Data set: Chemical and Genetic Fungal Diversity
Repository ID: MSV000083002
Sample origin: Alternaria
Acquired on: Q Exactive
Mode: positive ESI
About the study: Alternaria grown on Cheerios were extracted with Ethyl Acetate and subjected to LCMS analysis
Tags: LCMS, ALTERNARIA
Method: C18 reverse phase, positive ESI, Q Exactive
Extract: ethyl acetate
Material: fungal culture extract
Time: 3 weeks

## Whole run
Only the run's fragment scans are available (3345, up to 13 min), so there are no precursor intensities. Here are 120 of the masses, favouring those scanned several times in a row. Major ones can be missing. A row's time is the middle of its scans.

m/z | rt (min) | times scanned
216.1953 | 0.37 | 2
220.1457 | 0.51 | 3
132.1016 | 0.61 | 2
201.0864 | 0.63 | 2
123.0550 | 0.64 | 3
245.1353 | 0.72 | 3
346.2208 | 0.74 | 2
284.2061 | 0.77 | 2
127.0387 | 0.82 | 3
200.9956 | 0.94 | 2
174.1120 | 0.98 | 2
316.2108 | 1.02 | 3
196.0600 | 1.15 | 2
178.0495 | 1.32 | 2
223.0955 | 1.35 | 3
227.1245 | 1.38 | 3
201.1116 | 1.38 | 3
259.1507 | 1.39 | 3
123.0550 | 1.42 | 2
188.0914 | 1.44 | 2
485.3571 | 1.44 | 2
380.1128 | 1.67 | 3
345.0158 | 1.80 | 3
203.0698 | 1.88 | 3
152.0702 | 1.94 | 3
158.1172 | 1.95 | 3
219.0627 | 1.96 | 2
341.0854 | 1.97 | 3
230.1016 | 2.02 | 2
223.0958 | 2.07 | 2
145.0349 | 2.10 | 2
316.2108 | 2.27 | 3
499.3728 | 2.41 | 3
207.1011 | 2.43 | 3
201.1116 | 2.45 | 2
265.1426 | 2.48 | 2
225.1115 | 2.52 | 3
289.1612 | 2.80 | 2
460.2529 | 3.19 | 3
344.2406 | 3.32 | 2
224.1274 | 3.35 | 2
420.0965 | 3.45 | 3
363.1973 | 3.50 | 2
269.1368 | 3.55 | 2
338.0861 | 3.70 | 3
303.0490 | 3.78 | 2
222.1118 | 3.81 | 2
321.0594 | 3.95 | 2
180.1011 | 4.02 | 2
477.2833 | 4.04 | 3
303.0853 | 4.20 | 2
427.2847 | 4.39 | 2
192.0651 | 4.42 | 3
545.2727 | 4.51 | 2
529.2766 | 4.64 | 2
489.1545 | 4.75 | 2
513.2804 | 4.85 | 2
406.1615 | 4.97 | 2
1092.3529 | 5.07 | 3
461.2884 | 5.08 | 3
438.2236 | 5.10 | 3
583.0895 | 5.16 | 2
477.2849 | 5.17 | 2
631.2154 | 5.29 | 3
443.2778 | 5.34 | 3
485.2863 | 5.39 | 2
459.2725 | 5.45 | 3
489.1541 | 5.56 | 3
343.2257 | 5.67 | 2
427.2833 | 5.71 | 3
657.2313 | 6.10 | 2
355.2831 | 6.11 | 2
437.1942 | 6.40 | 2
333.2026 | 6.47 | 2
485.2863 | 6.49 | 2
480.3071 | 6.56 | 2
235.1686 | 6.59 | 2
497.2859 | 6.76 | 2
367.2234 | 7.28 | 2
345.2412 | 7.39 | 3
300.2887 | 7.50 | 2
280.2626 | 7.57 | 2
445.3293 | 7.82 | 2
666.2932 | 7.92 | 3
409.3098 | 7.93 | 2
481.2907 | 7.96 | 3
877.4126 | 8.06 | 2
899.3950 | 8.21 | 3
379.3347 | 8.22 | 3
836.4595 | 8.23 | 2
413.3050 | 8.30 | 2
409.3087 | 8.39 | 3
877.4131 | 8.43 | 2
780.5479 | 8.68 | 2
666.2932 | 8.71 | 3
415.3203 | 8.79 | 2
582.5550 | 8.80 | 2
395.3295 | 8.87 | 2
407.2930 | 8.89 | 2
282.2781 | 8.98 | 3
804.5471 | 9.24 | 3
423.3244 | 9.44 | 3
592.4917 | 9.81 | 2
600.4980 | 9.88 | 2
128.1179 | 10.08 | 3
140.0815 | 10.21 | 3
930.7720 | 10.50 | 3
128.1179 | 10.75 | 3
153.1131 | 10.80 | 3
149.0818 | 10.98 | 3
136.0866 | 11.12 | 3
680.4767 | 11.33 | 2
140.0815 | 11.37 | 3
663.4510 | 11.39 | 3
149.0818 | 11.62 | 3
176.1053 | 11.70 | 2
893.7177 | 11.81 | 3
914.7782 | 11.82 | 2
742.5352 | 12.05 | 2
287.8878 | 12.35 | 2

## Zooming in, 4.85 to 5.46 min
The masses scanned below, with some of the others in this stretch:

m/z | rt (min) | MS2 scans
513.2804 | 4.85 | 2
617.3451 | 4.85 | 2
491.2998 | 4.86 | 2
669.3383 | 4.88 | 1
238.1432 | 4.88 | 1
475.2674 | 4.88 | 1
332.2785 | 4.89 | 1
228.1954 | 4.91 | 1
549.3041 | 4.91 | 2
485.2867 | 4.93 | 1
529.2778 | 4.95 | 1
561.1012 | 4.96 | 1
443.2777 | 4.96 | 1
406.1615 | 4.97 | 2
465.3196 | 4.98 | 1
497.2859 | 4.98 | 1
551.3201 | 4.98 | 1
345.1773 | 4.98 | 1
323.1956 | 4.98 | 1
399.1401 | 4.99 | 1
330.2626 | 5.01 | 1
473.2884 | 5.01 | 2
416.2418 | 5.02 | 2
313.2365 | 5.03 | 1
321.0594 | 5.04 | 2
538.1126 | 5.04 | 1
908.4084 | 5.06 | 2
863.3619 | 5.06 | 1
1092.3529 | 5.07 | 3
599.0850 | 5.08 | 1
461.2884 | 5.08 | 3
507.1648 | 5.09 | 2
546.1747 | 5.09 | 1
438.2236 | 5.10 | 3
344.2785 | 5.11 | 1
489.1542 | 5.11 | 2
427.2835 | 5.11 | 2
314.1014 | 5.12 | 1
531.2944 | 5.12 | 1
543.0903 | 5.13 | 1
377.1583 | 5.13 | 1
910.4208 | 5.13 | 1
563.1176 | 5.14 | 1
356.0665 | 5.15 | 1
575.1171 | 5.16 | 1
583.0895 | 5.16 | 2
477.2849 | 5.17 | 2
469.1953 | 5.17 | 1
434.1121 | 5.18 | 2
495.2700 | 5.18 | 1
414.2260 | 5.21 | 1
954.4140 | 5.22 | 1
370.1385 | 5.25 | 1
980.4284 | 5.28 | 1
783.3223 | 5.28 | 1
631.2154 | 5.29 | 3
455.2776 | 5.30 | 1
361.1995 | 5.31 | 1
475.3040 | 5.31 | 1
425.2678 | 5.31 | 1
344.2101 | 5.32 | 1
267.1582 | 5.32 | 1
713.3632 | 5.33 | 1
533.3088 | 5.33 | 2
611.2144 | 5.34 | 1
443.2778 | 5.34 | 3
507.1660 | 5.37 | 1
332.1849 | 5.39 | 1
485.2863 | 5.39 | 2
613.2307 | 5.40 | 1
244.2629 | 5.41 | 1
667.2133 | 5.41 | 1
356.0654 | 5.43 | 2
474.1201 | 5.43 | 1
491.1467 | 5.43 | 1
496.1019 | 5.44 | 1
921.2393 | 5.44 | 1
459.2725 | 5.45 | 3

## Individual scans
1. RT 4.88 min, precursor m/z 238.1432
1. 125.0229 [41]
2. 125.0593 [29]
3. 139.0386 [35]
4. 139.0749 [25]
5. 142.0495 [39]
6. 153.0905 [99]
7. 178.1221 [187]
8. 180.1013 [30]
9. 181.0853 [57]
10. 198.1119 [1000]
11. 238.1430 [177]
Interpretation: The ion is C13H20NO3+. Confidence 1.00.
Assigned peaks: 125.0229: C6H5O3+ | 153.0905: C9H13O2+ (loss of C4H7NO) | 178.1221: C11H16NO+ (loss of C2H4O2) | 181.0853: C10H13O3+ (loss of C3H7N) | 198.1119: C10H16NO3+ (loss of C3H4) | 238.1430: C13H20NO3+ (precursor)

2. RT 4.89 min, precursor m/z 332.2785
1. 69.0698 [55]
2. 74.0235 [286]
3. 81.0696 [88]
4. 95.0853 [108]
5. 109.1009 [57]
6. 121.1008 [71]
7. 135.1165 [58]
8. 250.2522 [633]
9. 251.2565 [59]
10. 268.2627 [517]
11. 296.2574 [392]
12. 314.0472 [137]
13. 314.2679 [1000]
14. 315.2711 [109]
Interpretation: Ion C18H38NO4+, likely [M+H]+ of C18H37NO4; structure open. Confidence 1.00.
Assigned peaks: 69.0698: C5H9+ | 74.0235: C2H4NO2+ | 81.0696: C6H9+ | 95.0853: C7H11+ | 109.1009: C8H13+ | 121.1008: C9H13+ | 135.1165: C10H15+ | 250.2522: C17H32N+ | 268.2627: C17H34NO+ (loss of CH2O2 + H2O) | 296.2574: C18H34NO2+ (loss of 2 H2O) | 314.2679: C18H36NO3+ (loss of H2O)
Possible structures for C18H37NO4 [M+H]+ (probability): Simplifungin, CCCCCCC(O)CCCCCCCCC(O)C(N)C(=O)O, p=0.10 | CCCCCCCCCCCCCC(O)CC(O)C(N)C(=O)O (in silico), p=0.03 | not listed, p=0.87

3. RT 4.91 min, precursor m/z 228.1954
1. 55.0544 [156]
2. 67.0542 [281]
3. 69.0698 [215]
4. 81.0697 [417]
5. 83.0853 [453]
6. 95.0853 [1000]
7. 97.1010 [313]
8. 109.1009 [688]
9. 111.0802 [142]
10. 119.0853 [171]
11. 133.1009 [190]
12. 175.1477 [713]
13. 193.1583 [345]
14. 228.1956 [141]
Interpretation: The ion is C13H26NO2+. Confidence 1.00.
Assigned peaks: 55.0544: C4H7+ | 67.0542: C5H7+ | 69.0698: C5H9+ | 81.0697: C6H9+ | 83.0853: C6H11+ | 95.0853: C7H11+ | 97.1010: C7H13+ | 109.1009: C8H13+ | 111.0802: C7H11O+ | 119.0853: C9H11+ | 133.1009: C10H13+ | 175.1477: C13H19+ (loss of 2 H2O + NH3) | 193.1583: C13H21O+ (loss of H2O + NH3) | 228.1956: C13H26NO2+ (precursor)

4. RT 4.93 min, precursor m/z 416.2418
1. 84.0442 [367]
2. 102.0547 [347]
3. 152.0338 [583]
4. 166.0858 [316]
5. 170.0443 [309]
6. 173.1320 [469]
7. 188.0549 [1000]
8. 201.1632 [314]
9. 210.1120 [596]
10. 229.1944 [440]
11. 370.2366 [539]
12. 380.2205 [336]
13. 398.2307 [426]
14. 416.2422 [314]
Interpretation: Ion C24H34NO5+, likely [M+H]+ of C24H33NO5; structure open. Confidence 0.99.
Assigned peaks: 84.0442: C4H6NO+ | 102.0547: C4H8NO2+ | 152.0338: C7H6NO3+ | 166.0858: C9H12NO2+ | 170.0443: C7H8NO4+ | 173.1320: C13H17+ | 188.0549: C7H10NO5+ | 201.1632: C15H21+ | 210.1120: C11H16NO3+ | 229.1944: C17H25+ | 370.2366: C23H32NO3+ (loss of CH2O2) | 380.2205: C24H30NO3+ (loss of 2 H2O) | 398.2307: C24H32NO4+ (loss of H2O) | 416.2422: C24H34NO5+ (precursor)

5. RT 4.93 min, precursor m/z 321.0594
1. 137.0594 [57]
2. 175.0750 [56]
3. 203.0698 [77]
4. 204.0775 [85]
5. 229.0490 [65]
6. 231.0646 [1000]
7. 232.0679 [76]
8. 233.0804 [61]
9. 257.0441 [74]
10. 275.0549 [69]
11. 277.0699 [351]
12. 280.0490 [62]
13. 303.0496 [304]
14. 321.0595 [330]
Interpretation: The ion is C15H13O8+. Confidence 1.00.
Assigned peaks: 137.0594: C8H9O2+ | 175.0750: C11H11O2+ | 203.0698: C12H11O3+ | 229.0490: C13H9O4+ (loss of C2H4O4) | 231.0646: C13H11O4+ (loss of C2H2O4) | 233.0804: C13H13O4+ (loss of C2O4) | 257.0441: C14H9O5+ (loss of CH2O2 + H2O) | 275.0549: C14H11O6+ (loss of CH2O2) | 277.0699: C14H13O6+ (loss of CO2) | 303.0496: C15H11O7+ (loss of H2O) | 321.0595: C15H13O8+ (precursor)

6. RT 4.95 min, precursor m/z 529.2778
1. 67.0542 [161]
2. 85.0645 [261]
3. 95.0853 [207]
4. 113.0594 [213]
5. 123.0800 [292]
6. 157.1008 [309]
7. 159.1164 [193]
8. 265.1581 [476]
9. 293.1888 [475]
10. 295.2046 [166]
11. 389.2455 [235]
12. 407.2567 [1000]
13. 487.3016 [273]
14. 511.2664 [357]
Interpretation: The ion is C30H41O8+. Confidence 0.97.
Assigned peaks: 67.0542: C5H7+ | 85.0645: C5H9O+ | 95.0853: C7H11+ | 113.0594: C6H9O2+ | 123.0800: C8H11O+ | 157.1008: C12H13+ | 159.1164: C12H15+ | 265.1581: C19H21O+ | 293.1888: C21H25O+ | 295.2046: C21H27O+ | 389.2455: C27H33O2+ | 407.2567: C27H35O3+ | 511.2664: C30H39O7+ (loss of H2O)

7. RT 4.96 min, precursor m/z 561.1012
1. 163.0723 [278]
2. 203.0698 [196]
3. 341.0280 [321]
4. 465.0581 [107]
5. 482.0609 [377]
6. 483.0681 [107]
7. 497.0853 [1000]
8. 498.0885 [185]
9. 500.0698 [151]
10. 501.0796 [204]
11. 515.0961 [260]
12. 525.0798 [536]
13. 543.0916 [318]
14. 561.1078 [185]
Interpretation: Ion C29H21O12+, likely [M+H]+ of C29H20O12; structure open. Confidence 0.93.
Assigned peaks: 203.0698: C12H11O3+ | 341.0280: C17H9O8+ | 482.0609: C27H14O9+• | 483.0681: C27H15O9+ (loss of C2H6O3) | 497.0853: C28H17O9+ (loss of CH2O2 + H2O) | 501.0796: C27H17O10+ (loss of C2H4O2) | 515.0961: C28H19O10+ (loss of CH2O2) | 525.0798: C29H17O10+ (loss of 2 H2O) | 543.0916: C29H19O11+ (loss of H2O) | 561.1078: C29H21O12+ (precursor)

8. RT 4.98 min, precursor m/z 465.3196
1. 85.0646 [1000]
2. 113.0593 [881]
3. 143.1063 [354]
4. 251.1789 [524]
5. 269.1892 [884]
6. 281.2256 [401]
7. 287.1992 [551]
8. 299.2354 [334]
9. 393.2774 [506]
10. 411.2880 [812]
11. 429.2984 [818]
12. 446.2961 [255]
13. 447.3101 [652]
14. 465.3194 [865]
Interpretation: The ion is C27H45O6+. Confidence 0.99.
Assigned peaks: 85.0646: C5H9O+ | 113.0593: C6H9O2+ | 143.1063: C8H15O2+ | 251.1789: C19H23+ | 287.1992: C19H27O2+ | 299.2354: C21H31O+ | 393.2774: C27H37O2+ | 411.2880: C27H39O3+ (loss of 3 H2O) | 429.2984: C27H41O4+ (loss of 2 H2O) | 447.3101: C27H43O5+ (loss of H2O) | 465.3194: C27H45O6+ (precursor)

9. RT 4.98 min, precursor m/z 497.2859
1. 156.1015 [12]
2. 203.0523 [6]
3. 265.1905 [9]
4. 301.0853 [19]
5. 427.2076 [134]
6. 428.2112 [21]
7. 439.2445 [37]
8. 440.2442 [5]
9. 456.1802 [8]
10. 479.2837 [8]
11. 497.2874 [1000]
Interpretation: Ion C28H42NaO6+, likely [M+Na]+ of C28H42O6; structure open. Confidence 0.93.
Assigned peaks: 203.0523: C6H12NaO6+ | 427.2076: C23H32NaO6+ (loss of C5H10) | 439.2445: C25H36NaO5+ (loss of C3H6O) | 497.2874: C28H42NaO6+ (precursor)

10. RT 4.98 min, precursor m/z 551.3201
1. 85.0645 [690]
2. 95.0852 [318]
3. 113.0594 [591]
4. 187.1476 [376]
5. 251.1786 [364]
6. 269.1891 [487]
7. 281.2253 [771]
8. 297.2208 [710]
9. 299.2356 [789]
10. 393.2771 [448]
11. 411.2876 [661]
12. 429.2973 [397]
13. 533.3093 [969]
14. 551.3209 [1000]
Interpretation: The ion is C30H47O9+. Confidence 0.93.
Assigned peaks: 85.0645: C5H9O+ | 95.0852: C7H11+ | 113.0594: C6H9O2+ | 187.1476: C14H19+ | 251.1786: C19H23+ | 269.1891: C19H25O+ | 281.2253: C21H29+ | 297.2208: C21H29O+ | 299.2356: C21H31O+ | 393.2771: C27H37O2+ | 411.2876: C27H39O3+ | 429.2973: C27H41O4+ | 533.3093: C30H45O8+ (loss of H2O) | 551.3209: C30H47O9+ (precursor)

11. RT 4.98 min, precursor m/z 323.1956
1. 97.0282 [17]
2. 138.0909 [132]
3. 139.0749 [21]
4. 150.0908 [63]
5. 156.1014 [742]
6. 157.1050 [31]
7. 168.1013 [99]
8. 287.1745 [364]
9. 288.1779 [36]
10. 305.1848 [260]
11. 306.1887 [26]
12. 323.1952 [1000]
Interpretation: Ion formula probably C17H27N2O4+. Confidence 0.82.
Assigned peaks: 138.0909: C8H12NO+ | 150.0908: C9H12NO+ | 156.1014: C8H14NO2+ | 168.1013: C9H14NO2+ | 287.1745: C17H23N2O2+ (loss of 2 H2O) | 305.1848: C17H25N2O3+ (loss of H2O) | 323.1952: C17H27N2O4+ (precursor)

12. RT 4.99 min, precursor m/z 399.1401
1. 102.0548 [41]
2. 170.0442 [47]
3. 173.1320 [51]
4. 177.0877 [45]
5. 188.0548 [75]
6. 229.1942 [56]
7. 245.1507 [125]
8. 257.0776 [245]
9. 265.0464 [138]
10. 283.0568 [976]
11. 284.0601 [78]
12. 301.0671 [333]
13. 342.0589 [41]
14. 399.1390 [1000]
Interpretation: The ion is C20H24NaO7+. Confidence 0.97.
Assigned peaks: 173.1320: C13H17+ | 177.0877: C9H14NaO2+ | 257.0776: C13H14NaO4+ | 265.0464: C14H10NaO4+ | 283.0568: C14H12NaO5+ | 301.0671: C14H14NaO6+ (loss of C6H10O) | 399.1390: C20H24NaO7+ (precursor)
Possible structures for C20H24O7 [M+Na]+ (probability): Tripdiolide, CC(C)C12OC1C1OC13C1(C)CC(O)C4=C(COC4=O)C1CC1OC13C2O, p=0.13 | Triptolidenol, CC(C)(O)C12OC1C1OC13C1(C)CCC4=C(COC4=O)C1CC1OC13C2O, p=0.06 | COC(=O)C12CC=C3OC4OC5(CCCCC5)OC4C3C1C(=O)CCC2=O, p=0.04 | not listed, p=0.77

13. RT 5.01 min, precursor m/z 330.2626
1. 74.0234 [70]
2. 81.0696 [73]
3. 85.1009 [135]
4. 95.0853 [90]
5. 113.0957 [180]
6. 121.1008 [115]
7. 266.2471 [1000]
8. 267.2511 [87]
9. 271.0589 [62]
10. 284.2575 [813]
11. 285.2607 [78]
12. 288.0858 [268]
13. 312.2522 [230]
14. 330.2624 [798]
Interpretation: Ion C18H36NO4+, likely [M+H]+ of C18H35NO4; structure open. Confidence 0.97.
Assigned peaks: 74.0234: C2H4NO2+ | 81.0696: C6H9+ | 85.1009: C6H13+ | 95.0853: C7H11+ | 113.0957: C7H13O+ | 121.1008: C9H13+ | 266.2471: C17H32NO+ (loss of CH2O2 + H2O) | 284.2575: C17H34NO2+ (loss of CH2O2) | 312.2522: C18H34NO3+ (loss of H2O) | 330.2624: C18H36NO4+ (precursor)
Possible structures for C18H35NO4 [M+H]+ (probability): 2-aminooctadecanedioic acid, NC(CCCCCCCCCCCCCCCC(=O)O)C(=O)O, p=0.19 | not listed, p=0.81

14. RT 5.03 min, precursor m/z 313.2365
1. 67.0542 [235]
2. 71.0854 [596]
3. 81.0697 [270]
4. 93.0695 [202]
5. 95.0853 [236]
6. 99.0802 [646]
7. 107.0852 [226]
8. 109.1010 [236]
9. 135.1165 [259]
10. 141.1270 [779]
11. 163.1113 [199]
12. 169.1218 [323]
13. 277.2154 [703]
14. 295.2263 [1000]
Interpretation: The ion is C18H33O4+. Confidence 1.00.
Assigned peaks: 67.0542: C5H7+ | 71.0854: C5H11+ | 81.0697: C6H9+ | 93.0695: C7H9+ | 95.0853: C7H11+ | 99.0802: C6H11O+ | 107.0852: C8H11+ | 109.1010: C8H13+ | 135.1165: C10H15+ | 141.1270: C9H17O+ | 163.1113: C11H15O+ | 169.1218: C10H17O2+ | 277.2154: C18H29O2+ (loss of 2 H2O) | 295.2263: C18H31O3+ (loss of H2O)

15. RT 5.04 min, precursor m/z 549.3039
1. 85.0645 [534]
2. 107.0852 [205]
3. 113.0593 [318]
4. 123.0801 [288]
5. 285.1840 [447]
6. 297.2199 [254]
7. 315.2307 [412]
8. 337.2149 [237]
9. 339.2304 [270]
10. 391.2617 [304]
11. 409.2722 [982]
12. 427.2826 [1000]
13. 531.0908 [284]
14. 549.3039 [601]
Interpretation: Ion formula probably C30H45O9+. Confidence 0.81.
Assigned peaks: 85.0645: C5H9O+ | 107.0852: C8H11+ | 113.0593: C6H9O2+ | 123.0801: C8H11O+ | 285.1840: C19H25O2+ | 297.2199: C21H29O+ | 315.2307: C21H31O2+ | 337.2149: C23H29O2+ | 339.2304: C23H31O2+ | 391.2617: C27H35O2+ | 409.2722: C27H37O3+ | 427.2826: C27H39O4+ | 549.3039: C30H45O9+ (precursor)

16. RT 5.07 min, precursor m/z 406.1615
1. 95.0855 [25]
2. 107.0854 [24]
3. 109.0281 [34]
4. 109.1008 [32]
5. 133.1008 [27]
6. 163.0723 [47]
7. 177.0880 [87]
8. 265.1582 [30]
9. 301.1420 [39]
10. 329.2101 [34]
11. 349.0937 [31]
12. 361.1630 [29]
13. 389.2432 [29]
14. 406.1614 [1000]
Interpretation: Ion formula probably C22H25NNaO5+. Confidence 0.59.
Assigned peaks: 95.0855: C7H11+ | 107.0854: C8H11+ | 109.0281: C6H5O2+ | 109.1008: C8H13+ | 133.1008: C10H13+ | 163.0723: C8H12NaO2+ | 177.0880: C9H14NaO2+ | 265.1582: C19H21O+ | 301.1420: C18H21O4+ | 361.1630: C21H24NNaO3+• | 406.1614: C22H25NNaO5+ (precursor)

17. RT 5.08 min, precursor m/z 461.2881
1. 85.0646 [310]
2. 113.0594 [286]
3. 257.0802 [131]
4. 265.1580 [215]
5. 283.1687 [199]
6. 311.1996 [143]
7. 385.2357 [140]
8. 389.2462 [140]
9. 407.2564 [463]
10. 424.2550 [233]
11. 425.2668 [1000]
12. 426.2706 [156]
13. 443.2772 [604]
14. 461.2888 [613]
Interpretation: The ion is C27H41O6+. Confidence 1.00.
Assigned peaks: 85.0646: C5H9O+ | 113.0594: C6H9O2+ | 283.1687: C19H23O2+ | 311.1996: C21H27O2+ | 385.2357: C24H33O4+ (loss of C3H8O2) | 389.2462: C27H33O2+ | 407.2564: C27H35O3+ (loss of 3 H2O) | 425.2668: C27H37O4+ (loss of 2 H2O) | 443.2772: C27H39O5+ (loss of H2O) | 461.2888: C27H41O6+ (precursor)

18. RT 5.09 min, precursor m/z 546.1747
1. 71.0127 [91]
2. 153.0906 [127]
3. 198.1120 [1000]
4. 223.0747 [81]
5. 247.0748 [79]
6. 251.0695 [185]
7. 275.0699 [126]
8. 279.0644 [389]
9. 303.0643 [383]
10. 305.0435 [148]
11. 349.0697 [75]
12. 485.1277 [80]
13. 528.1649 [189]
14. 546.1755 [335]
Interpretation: Precursor loses H2O to 528.1649. Ranked ion formulas (unconfirmed): C30H28NO9+ 0.90. Assuming C30H28NO9+: assigned ions: 528.1649 C30H26NO8+, 349.0697 C20H13O6+, 303.0643 C19H11O4+, 279.0644 C17H11O4+, 275.0699 C18H11O3+, 251.0695 C16H11O3+, 247.0748 C17H11O2+, 223.0747 C15H11O2+, 198.1120 C10H16NO3+, 153.0906 C9H13O2+, 71.0127 C3H3O2+.

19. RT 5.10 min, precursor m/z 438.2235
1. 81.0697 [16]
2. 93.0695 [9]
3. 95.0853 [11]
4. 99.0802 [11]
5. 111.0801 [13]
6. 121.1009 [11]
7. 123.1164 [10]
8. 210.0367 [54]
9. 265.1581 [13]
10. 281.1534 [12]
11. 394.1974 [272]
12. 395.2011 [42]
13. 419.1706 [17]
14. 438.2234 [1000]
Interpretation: Elutes with scan 4, and together they fit one molecule, C24H33NO5, as [M+H]+ there and [M+Na]+ here. The ion is then C24H33NNaO5+.
Assigned peaks: 81.0697: C6H9+ | 95.0853: C7H11+ | 111.0801: C7H11O+ | 210.0367: C7H9NNaO5+ | 265.1581: C19H21O+ | 281.1534: C19H21O2+ | 394.1974: C22H29NNaO4+ (loss of C2H4O) | 438.2234: C24H33NNaO5+ (precursor)

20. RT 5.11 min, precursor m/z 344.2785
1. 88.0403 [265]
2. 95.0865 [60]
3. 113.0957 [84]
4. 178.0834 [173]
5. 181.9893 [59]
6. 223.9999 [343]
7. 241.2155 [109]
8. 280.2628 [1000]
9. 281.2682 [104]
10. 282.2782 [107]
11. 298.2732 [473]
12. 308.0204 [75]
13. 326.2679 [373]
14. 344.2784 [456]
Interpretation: The ion is C19H38NO4+. A better scan would help confirm this. Confidence 0.98.
Assigned peaks: 113.0957: C7H13O+ | 241.2155: C15H29O2+ | 280.2628: C18H34NO+ (loss of CH2O2 + H2O) | 282.2782: C18H36NO+ (loss of CH2O3) | 298.2732: C18H36NO2+ (loss of CH2O2) | 326.2679: C19H36NO3+ (loss of H2O) | 344.2784: C19H38NO4+ (precursor)

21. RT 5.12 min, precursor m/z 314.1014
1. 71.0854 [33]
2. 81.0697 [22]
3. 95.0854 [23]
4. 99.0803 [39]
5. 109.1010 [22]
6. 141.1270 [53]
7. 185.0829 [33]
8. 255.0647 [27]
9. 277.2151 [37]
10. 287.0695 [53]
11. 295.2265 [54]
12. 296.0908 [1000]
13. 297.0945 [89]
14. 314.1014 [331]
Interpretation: Ion C17H16NO5+, likely [M+H]+ of C17H15NO5; structure open. Confidence 0.82.
Assigned peaks: 296.0908: C17H14NO4+ (loss of H2O) | 314.1014: C17H16NO5+ (precursor)

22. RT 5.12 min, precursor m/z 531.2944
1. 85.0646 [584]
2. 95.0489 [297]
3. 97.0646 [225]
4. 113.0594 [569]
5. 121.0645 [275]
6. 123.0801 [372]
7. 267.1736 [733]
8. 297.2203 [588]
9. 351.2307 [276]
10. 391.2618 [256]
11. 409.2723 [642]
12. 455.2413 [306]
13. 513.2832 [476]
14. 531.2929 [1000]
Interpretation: The ion is C30H43O8+. Confidence 0.98.
Assigned peaks: 85.0646: C5H9O+ | 95.0489: C6H7O+ | 97.0646: C6H9O+ | 113.0594: C6H9O2+ | 121.0645: C8H9O+ | 123.0801: C8H11O+ | 267.1736: C19H23O+ | 297.2203: C21H29O+ | 351.2307: C24H31O2+ | 391.2618: C27H35O2+ | 409.2723: C27H37O3+ | 455.2413: C27H35O6+ (loss of C3H8O2) | 513.2832: C30H41O7+ (loss of H2O) | 531.2929: C30H43O8+ (precursor)

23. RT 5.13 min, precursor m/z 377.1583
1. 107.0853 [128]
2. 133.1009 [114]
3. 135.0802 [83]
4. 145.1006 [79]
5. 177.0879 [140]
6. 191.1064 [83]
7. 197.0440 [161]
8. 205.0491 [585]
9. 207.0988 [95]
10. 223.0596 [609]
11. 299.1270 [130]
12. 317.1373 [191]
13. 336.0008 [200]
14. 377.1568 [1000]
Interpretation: The ion is C20H25O7+. Confidence 0.96.
Assigned peaks: 107.0853: C8H11+ | 133.1009: C10H13+ | 135.0802: C9H11O+ | 145.1006: C11H13+ | 191.1064: C12H15O2+ | 197.0440: C9H9O5+ | 205.0491: C11H9O4+ | 223.0596: C11H11O5+ | 299.1270: C18H19O4+ (loss of C2H6O3) | 317.1373: C18H21O5+ (loss of C2H4O2) | 377.1568: C20H25O7+ (precursor)

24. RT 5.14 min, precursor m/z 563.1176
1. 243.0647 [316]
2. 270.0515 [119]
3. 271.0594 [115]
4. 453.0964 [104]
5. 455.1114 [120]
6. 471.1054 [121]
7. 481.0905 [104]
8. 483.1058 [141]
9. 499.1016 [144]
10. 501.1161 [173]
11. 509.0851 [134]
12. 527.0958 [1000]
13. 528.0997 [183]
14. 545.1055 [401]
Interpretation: Ion C29H23O12+, likely [M+H]+ of C29H22O12; structure open. Confidence 0.95.
Assigned peaks: 243.0647: C14H11O4+ | 270.0515: C15H10O5+• | 271.0594: C15H11O5+ | 453.0964: C27H17O7+ | 455.1114: C27H19O7+ | 471.1054: C27H19O8+ (loss of C2H4O4) | 481.0905: C28H17O8+ | 483.1058: C28H19O8+ (loss of CH4O4) | 499.1016: C28H19O9+ (loss of CH2O2 + H2O) | 501.1161: C28H21O9+ (loss of CH2O3) | 509.0851: C29H17O9+ (loss of 3 H2O) | 527.0958: C29H19O10+ (loss of 2 H2O) | 545.1055: C29H21O11+ (loss of H2O)

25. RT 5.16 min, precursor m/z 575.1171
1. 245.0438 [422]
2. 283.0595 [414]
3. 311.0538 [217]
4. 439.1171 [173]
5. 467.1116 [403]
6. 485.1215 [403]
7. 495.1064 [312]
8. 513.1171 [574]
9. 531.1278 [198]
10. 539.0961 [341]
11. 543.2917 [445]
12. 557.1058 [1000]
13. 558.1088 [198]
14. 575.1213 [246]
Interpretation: Ion C30H23O12+, likely [M+H]+ of C30H22O12; structure open. Confidence 0.97.
Assigned peaks: 245.0438: C13H9O5+ | 283.0595: C16H11O5+ | 311.0538: C17H11O6+ | 439.1171: C27H19O6+ | 467.1116: C28H19O7+ | 485.1215: C28H21O8+ (loss of C2H2O4) | 495.1064: C29H19O8+ (loss of CH4O4) | 513.1171: C29H21O9+ (loss of CH2O3) | 531.1278: C29H23O10+ (loss of CO2) | 539.0961: C30H19O10+ (loss of 2 H2O) | 557.1058: C30H21O11+ (loss of H2O) | 575.1213: C30H23O12+ (precursor)

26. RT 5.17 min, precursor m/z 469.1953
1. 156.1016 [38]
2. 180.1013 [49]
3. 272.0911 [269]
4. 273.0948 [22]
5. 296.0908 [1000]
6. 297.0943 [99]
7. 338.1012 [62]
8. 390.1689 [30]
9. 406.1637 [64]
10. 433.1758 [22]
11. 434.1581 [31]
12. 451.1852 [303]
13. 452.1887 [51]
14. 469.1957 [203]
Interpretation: Ion C25H29N2O7+, likely [M+H]+ of C25H28N2O7; structure open. Confidence 0.90.
Assigned peaks: 180.1013: C10H14NO2+ | 272.0911: C15H14NO4+ | 296.0908: C17H14NO4+ | 338.1012: C19H16NO5+ | 406.1637: C24H24NO5+ (loss of CH5NO2) | 451.1852: C25H27N2O6+ (loss of H2O) | 469.1957: C25H29N2O7+ (precursor)

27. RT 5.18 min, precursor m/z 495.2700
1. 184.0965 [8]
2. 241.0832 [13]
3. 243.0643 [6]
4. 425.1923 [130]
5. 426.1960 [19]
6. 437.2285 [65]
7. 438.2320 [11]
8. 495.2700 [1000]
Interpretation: Ion C28H40NaO6+, likely [M+Na]+ of C28H40O6; structure open. Confidence 0.96.
Assigned peaks: 241.0832: C13H14NaO3+ | 243.0643: C14H11O4+ | 425.1923: C23H30NaO6+ (loss of C5H10) | 437.2285: C25H34NaO5+ (loss of C3H6O) | 495.2700: C28H40NaO6+ (precursor)

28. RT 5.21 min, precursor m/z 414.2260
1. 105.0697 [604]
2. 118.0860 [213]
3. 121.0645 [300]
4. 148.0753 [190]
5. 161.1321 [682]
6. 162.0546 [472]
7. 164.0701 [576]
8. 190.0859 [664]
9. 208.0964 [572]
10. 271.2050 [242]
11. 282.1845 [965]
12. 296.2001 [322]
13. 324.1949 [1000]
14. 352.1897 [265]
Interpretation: Ion C24H32NO5+, likely [M+H]+ of C24H31NO5; structure open. Confidence 0.79.
Assigned peaks: 105.0697: C8H9+ | 118.0860: C5H12NO2+ | 121.0645: C8H9O+ | 148.0753: C9H10NO+ | 161.1321: C12H17+ | 162.0546: C9H8NO2+ | 164.0701: C9H10NO2+ | 190.0859: C11H12NO2+ | 208.0964: C11H14NO3+ | 271.2050: C19H27O+ | 282.1845: C19H24NO+ | 296.2001: C20H26NO+ | 324.1949: C21H26NO2+ (loss of C3H6O3) | 352.1897: C22H26NO3+ (loss of C2H6O2)

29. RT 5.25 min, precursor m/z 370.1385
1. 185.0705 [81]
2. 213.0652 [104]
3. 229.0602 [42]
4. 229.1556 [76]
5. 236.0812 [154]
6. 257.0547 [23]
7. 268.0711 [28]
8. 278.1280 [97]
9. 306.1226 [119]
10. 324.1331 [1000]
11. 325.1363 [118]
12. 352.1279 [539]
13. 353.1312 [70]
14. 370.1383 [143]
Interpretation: Ion C19H20N3O5+, likely [M+H]+ of C19H19N3O5; structure open. Confidence 1.00.
Assigned peaks: 185.0705: C11H9N2O+ | 213.0652: C12H9N2O2+ | 229.0602: C12H9N2O3+ | 236.0812: C14H10N3O+ | 278.1280: C17H16N3O+ (loss of C2H4O4) | 306.1226: C18H16N3O2+ (loss of CH2O2 + H2O) | 324.1331: C18H18N3O3+ (loss of CH2O2) | 352.1279: C19H18N3O4+ (loss of H2O) | 370.1383: C19H20N3O5+ (precursor)

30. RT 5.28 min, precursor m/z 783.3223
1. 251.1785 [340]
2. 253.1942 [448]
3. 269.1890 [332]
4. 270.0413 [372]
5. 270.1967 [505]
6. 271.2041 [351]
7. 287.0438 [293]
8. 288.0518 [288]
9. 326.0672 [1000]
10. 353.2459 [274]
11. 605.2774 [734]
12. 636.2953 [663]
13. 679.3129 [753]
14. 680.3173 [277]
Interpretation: No annotation.

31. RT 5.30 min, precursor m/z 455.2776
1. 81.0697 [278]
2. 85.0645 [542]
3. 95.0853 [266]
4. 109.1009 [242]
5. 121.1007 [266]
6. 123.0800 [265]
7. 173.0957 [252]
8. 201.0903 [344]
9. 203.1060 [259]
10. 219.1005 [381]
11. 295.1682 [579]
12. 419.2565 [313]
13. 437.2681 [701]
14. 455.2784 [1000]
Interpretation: Ion formula probably C28H39O5+. Confidence 0.88.
Assigned peaks: 81.0697: C6H9+ | 85.0645: C5H9O+ | 95.0853: C7H11+ | 109.1009: C8H13+ | 121.1007: C9H13+ | 123.0800: C8H11O+ | 173.0957: C12H13O+ | 201.0903: C13H13O2+ | 203.1060: C13H15O2+ | 219.1005: C13H15O3+ | 295.1682: C20H23O2+ | 419.2565: C28H35O3+ (loss of 2 H2O) | 437.2681: C28H37O4+ (loss of H2O) | 455.2784: C28H39O5+ (precursor)

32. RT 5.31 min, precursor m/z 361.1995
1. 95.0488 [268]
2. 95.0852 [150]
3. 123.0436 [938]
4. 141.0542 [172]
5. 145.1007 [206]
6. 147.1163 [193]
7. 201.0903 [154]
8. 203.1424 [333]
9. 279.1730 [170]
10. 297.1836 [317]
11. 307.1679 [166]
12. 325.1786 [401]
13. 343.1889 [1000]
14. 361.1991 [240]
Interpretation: The ion is C21H29O5+. Confidence 1.00.
Assigned peaks: 95.0488: C6H7O+ | 95.0852: C7H11+ | 123.0436: C7H7O2+ | 141.0542: C7H9O3+ | 145.1007: C11H13+ | 147.1163: C11H15+ | 201.0903: C13H13O2+ | 203.1424: C14H19O+ | 279.1730: C20H23O+ | 297.1836: C20H25O2+ (loss of CH2O2 + H2O) | 307.1679: C21H23O2+ (loss of 3 H2O) | 325.1786: C21H25O3+ (loss of 2 H2O) | 343.1889: C21H27O4+ (loss of H2O) | 361.1991: C21H29O5+ (precursor)

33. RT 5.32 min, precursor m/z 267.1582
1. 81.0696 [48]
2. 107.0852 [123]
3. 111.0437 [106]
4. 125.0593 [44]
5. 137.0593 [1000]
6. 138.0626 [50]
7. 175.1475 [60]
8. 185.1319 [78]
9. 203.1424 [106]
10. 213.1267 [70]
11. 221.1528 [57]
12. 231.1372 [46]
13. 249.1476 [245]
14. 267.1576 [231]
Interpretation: The ion is C15H23O4+. Confidence 1.00.
Assigned peaks: 81.0696: C6H9+ | 107.0852: C8H11+ | 111.0437: C6H7O2+ | 125.0593: C7H9O2+ | 137.0593: C8H9O2+ | 175.1475: C13H19+ (loss of C2H4O4) | 185.1319: C14H17+ | 203.1424: C14H19O+ (loss of CH2O2 + H2O) | 213.1267: C15H17O+ (loss of 3 H2O) | 221.1528: C14H21O2+ (loss of CH2O2) | 231.1372: C15H19O2+ (loss of 2 H2O) | 249.1476: C15H21O3+ (loss of H2O) | 267.1576: C15H23O4+ (precursor)

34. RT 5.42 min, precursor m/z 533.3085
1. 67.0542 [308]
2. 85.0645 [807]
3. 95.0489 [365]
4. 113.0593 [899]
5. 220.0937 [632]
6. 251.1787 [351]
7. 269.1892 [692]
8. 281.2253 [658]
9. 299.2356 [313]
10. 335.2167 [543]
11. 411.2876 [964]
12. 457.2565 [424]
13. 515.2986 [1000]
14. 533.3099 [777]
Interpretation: Precursor ion composition C30H45O8+; no structure assigned.
Assigned peaks: 67.0542: C5H7+ | 85.0645: C5H9O+ | 95.0489: C6H7O+ | 113.0593: C6H9O2+ | 251.1787: C19H23+ | 269.1892: C19H25O+ | 281.2253: C21H29+ | 299.2356: C21H31O+ | 411.2876: C27H39O3+ | 457.2565: C27H37O6+ (loss of C3H8O2) | 515.2986: C30H43O7+ (loss of H2O) | 533.3099: C30H45O8+ (precursor)

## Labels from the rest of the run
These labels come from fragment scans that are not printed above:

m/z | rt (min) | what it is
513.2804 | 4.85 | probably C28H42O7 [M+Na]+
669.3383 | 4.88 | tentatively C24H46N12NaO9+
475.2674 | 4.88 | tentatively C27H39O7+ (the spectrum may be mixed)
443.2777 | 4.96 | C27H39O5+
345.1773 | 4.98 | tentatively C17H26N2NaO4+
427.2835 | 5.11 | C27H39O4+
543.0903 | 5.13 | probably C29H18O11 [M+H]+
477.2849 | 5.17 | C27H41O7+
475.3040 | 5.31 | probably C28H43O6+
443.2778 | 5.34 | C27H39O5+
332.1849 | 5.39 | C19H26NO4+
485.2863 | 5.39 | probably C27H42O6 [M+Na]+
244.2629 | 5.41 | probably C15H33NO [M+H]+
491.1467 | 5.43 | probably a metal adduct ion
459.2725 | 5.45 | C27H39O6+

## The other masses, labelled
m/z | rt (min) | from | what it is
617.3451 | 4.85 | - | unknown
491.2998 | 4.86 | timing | probably [M+H]+ of the molecule that gives 513.2804 (C28H42O7)
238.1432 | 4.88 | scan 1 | C13H20NO3+
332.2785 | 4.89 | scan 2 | probably C18H37NO4 [M+H]+
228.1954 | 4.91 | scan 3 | C13H26NO2+
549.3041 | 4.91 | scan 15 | tentatively C30H45O9+
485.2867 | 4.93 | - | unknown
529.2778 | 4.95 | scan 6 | C30H41O8+
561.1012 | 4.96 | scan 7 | probably C29H20O12 [M+H]+
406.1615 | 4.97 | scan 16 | tentatively C22H25NNaO5+
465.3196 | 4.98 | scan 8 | C27H45O6+
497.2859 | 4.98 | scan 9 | probably C28H42O6 [M+Na]+
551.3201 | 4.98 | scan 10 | C30H47O9+
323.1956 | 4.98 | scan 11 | tentatively C17H27N2O4+
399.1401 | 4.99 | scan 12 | C20H24NaO7+
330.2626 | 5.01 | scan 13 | probably C18H35NO4 [M+H]+
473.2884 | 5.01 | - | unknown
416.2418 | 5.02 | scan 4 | probably C24H33NO5 [M+H]+
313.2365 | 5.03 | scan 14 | C18H33O4+
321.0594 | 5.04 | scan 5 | C15H13O8+
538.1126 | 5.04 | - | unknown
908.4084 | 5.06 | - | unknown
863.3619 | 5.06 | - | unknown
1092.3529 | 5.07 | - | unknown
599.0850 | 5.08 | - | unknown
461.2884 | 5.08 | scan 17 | C27H41O6+
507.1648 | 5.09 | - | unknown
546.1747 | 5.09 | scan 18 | unknown
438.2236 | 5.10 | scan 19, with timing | probably [M+Na]+ of the molecule that gives 416.2418 (C24H33NO5)
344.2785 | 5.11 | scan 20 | probably C19H38NO4+
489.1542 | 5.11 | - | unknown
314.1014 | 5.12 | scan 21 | probably C17H15NO5 [M+H]+
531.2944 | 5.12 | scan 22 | C30H43O8+
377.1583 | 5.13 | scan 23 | C20H25O7+
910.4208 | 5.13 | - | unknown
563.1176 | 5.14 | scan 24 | probably C29H22O12 [M+H]+
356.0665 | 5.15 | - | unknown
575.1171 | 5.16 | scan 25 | probably C30H22O12 [M+H]+
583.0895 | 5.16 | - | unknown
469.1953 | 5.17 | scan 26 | probably C25H28N2O7 [M+H]+
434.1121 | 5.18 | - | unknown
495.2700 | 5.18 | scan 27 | probably C28H40O6 [M+Na]+
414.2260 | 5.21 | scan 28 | probably C24H31NO5 [M+H]+
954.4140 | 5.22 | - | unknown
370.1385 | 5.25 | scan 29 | probably C19H19N3O5 [M+H]+
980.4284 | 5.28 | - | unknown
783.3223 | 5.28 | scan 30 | unknown
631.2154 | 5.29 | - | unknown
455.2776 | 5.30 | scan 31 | tentatively C28H39O5+
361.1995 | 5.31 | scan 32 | C21H29O5+
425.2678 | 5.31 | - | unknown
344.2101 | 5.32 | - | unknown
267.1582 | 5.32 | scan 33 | C15H23O4+
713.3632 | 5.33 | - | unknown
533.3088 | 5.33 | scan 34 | C30H45O8+
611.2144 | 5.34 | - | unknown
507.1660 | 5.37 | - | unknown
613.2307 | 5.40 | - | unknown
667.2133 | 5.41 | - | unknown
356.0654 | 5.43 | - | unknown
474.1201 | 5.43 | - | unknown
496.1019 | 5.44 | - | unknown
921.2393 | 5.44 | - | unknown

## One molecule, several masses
- At 4.85 min, 2 masses probably come from one molecule, C28H42O7: 513.2804 [M+Na]+ and 491.2998 [M+H]+.
- At 5.02 min, 2 masses probably come from one molecule, C24H33NO5: 416.2418 [M+H]+ and 438.2236 [M+Na]+.